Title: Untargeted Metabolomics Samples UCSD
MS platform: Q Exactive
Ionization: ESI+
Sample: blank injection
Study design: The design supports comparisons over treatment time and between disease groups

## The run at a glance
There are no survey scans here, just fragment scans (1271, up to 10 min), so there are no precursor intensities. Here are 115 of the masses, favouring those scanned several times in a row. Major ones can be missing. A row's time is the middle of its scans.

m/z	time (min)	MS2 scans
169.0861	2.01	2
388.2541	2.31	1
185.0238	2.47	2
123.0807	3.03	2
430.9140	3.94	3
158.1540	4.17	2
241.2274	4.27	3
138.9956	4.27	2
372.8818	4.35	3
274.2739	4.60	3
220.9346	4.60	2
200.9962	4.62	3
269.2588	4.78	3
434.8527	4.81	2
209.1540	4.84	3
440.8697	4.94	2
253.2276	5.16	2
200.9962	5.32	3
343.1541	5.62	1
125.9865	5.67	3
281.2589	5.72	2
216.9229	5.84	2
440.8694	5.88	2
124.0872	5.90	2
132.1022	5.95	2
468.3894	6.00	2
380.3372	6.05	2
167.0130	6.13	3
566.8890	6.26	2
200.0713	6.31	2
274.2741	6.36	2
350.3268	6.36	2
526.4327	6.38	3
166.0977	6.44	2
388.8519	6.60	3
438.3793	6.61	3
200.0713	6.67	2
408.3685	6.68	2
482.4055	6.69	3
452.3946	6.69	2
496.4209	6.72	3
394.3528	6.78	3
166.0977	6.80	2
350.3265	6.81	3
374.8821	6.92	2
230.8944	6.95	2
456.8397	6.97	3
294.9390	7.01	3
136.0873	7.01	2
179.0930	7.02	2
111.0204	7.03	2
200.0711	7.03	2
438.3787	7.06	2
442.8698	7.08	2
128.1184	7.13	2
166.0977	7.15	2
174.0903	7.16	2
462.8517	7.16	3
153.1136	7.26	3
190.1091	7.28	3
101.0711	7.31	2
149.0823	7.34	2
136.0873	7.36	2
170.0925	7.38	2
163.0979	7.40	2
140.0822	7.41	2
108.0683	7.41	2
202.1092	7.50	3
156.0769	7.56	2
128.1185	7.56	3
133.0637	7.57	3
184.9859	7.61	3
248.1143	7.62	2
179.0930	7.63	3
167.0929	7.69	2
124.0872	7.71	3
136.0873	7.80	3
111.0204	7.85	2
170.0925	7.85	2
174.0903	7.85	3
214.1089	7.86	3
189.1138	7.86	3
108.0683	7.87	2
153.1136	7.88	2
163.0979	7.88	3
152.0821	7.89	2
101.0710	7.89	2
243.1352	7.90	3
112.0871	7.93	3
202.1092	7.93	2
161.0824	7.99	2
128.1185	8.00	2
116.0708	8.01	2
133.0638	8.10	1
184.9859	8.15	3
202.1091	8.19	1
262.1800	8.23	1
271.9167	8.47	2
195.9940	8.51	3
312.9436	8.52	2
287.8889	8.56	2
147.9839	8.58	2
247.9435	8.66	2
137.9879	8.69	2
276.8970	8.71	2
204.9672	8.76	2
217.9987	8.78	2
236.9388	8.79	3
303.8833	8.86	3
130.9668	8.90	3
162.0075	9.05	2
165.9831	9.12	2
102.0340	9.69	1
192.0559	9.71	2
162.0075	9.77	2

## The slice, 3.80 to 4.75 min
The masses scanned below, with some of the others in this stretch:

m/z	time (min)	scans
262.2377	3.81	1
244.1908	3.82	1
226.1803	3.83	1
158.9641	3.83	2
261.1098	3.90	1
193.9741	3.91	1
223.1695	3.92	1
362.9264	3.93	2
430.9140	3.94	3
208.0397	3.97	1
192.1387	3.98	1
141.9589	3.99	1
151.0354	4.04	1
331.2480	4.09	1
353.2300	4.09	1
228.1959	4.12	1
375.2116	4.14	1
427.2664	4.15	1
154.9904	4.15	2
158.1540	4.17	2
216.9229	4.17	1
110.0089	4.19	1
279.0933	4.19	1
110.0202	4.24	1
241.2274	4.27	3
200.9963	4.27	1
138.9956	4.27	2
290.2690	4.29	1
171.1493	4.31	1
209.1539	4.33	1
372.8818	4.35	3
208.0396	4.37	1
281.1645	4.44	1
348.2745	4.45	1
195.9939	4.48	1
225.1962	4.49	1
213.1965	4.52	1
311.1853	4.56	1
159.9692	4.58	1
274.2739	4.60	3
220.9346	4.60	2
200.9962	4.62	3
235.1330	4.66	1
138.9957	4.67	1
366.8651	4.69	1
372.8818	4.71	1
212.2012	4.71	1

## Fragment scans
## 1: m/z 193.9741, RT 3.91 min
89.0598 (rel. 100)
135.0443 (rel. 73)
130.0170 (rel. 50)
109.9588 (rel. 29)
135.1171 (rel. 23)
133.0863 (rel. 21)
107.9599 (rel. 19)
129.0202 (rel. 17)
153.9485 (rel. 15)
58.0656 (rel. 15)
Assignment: No confident formula. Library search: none.

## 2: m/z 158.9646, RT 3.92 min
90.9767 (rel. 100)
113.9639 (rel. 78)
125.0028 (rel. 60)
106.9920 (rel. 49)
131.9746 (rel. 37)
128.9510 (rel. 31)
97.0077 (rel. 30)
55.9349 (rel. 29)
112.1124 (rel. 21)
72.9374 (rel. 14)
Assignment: No confident formula. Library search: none.

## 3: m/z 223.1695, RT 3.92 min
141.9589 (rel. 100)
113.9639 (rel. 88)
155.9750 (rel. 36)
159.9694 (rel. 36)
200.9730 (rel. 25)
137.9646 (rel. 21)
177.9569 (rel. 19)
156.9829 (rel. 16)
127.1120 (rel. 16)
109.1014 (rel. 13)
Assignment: Ion formula probably C14H23O2+. Some main peaks are unassigned, so the spectrum may be mixed.

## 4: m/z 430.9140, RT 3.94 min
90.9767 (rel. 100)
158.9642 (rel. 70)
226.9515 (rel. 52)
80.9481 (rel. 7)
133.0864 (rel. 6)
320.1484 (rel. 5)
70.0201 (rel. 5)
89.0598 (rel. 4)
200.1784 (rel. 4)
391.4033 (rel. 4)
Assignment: Likely salt cluster ion. Estimated probability 0.84.

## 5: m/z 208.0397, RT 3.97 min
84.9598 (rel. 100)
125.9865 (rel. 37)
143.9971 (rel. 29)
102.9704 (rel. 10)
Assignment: Likely calcium adduct ion: CaC7H10N3O2+. Estimated probability 0.80.

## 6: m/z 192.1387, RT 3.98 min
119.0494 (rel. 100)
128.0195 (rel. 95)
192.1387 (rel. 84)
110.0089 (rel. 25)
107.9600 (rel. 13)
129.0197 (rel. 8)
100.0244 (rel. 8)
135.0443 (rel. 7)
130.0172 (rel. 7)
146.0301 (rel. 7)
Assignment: The ion is C12H18NO+.

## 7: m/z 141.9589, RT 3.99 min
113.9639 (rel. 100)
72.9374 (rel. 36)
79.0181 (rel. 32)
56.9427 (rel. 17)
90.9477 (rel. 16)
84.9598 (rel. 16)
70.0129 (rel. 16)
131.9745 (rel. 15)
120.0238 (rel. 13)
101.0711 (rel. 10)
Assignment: Likely inorganic or metal-containing ion. Estimated probability 0.80.

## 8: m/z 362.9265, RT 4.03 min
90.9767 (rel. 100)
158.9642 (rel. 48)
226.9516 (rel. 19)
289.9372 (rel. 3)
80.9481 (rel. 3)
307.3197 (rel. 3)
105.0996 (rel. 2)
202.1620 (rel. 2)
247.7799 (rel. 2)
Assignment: Likely salt cluster ion. Estimated probability 0.80.

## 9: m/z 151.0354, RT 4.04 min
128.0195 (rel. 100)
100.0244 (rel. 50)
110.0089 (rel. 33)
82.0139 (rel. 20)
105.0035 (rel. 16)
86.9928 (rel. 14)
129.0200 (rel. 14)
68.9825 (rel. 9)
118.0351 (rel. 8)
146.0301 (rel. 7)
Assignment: Likely magnesium adduct ion: MgC5H7N2O2+. Estimated probability 0.79.

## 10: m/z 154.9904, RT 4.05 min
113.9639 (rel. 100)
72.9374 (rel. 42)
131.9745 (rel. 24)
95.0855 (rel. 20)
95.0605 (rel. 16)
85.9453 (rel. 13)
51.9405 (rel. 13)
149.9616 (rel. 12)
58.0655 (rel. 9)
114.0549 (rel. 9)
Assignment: Likely iron adduct ion: FeC4H7N2O+. This scan alone may not settle the call. Estimated probability 0.95.

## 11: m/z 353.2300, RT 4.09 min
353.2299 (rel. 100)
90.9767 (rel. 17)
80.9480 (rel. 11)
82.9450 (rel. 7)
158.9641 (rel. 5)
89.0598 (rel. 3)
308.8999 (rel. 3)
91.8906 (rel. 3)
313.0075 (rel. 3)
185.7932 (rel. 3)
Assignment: Ion formula probably C18H34NaO5+. This scan alone may not settle the call.

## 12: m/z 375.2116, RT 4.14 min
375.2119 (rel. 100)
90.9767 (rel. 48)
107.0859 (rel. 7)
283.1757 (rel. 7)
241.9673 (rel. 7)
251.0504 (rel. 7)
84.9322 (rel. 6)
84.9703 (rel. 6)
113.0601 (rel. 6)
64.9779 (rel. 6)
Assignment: No confident formula. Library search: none.

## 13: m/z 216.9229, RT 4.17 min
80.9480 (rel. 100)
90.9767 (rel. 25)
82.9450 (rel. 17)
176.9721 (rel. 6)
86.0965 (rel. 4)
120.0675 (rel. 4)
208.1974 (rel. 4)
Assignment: Likely salt cluster ion: C2O2ClF3Na3+. Estimated probability 0.97.

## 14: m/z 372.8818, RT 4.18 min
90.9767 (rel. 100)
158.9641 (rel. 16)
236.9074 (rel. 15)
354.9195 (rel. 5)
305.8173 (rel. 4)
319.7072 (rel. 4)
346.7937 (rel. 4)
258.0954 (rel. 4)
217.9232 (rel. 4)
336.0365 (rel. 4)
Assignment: Likely inorganic or metal-containing ion. Estimated probability 0.80.

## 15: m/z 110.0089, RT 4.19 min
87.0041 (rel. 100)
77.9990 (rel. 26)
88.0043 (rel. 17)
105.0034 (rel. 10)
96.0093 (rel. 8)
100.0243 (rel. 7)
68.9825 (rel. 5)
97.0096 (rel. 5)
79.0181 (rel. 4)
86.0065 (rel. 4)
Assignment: Likely magnesium adduct ion: MgC3H4NO2+. Estimated probability 0.94.

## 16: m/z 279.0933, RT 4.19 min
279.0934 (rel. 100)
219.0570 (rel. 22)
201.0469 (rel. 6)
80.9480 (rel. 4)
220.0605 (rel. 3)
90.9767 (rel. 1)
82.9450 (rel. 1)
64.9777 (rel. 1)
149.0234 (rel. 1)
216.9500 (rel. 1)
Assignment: Ion formula probably C18H16OP+.

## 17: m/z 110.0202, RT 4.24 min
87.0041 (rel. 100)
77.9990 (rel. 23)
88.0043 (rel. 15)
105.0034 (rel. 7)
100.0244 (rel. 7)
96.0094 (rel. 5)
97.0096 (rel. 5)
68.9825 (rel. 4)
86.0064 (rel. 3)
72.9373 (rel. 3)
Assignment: Likely inorganic or metal-containing ion. Estimated probability 0.91.

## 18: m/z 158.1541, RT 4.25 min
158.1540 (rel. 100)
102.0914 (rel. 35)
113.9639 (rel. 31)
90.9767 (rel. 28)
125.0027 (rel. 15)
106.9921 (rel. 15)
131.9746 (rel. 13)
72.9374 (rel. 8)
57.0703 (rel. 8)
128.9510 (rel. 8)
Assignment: Ion C9H20NO+, likely [M+H]+ of C9H19NO; structure open.

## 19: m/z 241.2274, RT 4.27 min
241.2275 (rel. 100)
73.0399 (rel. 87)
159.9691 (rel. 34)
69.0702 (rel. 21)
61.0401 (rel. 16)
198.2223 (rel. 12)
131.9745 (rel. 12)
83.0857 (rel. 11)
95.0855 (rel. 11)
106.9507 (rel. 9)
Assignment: Ion formula probably C14H29N2O+. Estimated probability 0.79.
Peak assignments:
  69.0702 C5H9+
  73.0399 C2H5N2O+
  83.0857 C6H11+
  95.0855 C7H11+
  198.2223 C13H28N+ (loss of HNCO)
  241.2275 precursor

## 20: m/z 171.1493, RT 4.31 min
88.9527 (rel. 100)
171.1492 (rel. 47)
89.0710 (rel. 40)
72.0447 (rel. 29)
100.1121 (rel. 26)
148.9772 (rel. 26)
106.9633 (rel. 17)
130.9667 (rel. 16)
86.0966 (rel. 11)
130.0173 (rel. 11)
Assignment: Ion formula probably C9H19N2O+. Some main peaks are unassigned, so the spectrum may be mixed.

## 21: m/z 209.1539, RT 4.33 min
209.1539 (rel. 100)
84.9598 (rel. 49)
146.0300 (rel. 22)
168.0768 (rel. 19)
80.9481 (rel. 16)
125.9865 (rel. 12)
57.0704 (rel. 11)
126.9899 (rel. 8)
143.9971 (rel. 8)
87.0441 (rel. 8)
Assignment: Ion formula probably C13H21O2+. This ion alone may not settle the call. Some main peaks are unassigned, so the spectrum may be mixed.

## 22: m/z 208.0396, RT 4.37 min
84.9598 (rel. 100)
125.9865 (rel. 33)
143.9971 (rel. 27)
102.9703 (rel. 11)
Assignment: Likely calcium adduct ion: CaC7H10N3O2+. Estimated probability 0.80.

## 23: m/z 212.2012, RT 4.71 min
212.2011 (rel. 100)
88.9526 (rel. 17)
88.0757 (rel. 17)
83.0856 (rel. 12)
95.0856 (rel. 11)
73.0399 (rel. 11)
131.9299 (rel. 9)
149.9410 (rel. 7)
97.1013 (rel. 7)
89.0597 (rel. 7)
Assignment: The ion is C13H26NO+. This scan alone may not settle the call.

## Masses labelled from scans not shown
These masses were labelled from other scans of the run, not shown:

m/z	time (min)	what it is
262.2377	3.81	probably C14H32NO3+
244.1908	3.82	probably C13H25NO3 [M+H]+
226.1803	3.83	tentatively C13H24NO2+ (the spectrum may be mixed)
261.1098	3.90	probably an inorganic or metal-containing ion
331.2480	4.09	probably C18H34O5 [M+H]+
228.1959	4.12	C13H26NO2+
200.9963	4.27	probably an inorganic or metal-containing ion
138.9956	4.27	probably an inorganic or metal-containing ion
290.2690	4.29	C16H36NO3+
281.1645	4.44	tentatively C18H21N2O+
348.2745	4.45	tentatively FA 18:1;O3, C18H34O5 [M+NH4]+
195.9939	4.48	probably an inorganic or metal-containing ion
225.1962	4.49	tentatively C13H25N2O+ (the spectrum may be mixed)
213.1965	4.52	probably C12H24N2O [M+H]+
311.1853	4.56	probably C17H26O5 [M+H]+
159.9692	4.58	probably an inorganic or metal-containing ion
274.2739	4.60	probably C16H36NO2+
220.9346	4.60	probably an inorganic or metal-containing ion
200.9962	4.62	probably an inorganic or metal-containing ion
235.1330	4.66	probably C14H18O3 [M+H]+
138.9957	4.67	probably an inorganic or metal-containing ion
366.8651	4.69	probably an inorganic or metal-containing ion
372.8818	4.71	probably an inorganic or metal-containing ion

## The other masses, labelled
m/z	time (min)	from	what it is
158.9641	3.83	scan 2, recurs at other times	no label (perhaps background, or a peak's tail)
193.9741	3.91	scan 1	no label
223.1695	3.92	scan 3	tentatively C14H23O2+ (the spectrum may be mixed)
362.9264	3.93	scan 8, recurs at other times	probably a salt cluster ion (perhaps background, or a peak's tail)
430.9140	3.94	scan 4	probably a salt cluster ion
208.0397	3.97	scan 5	probably a calcium adduct ion
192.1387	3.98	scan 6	probably C12H18NO+
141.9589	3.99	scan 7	probably an inorganic or metal-containing ion
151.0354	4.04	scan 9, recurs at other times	probably a magnesium adduct ion (perhaps background, or a peak's tail)
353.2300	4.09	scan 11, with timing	probably [M+Na]+ of the molecule that gives 331.2480 (C18H34O5)
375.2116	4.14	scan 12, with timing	probably [M+2Na-H]+ of the molecule that gives 331.2480 (C18H34O5)
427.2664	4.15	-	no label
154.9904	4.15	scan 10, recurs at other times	probably an iron adduct ion (perhaps background, or a peak's tail)
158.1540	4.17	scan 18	probably C9H19NO [M+H]+
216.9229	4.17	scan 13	probably a salt cluster ion
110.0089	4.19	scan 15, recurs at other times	probably a magnesium adduct ion (perhaps background, or a peak's tail)
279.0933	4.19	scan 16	tentatively C18H16OP+
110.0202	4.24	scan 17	probably an inorganic or metal-containing ion
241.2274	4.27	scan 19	tentatively C14H29N2O+
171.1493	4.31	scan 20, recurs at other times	tentatively C9H19N2O+ (the spectrum may be mixed) (perhaps background, or a peak's tail)
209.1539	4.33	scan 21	tentatively C13H21O2+ (the spectrum may be mixed)
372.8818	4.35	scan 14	probably an inorganic or metal-containing ion
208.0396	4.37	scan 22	probably a calcium adduct ion
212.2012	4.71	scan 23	probably C13H26NO+

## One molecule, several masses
- At 4.09 min, 3 masses probably come from one molecule, C18H34O5: 331.2480 [M+H]+, 353.2300 [M+Na]+ and 375.2116 [M+2Na-H]+.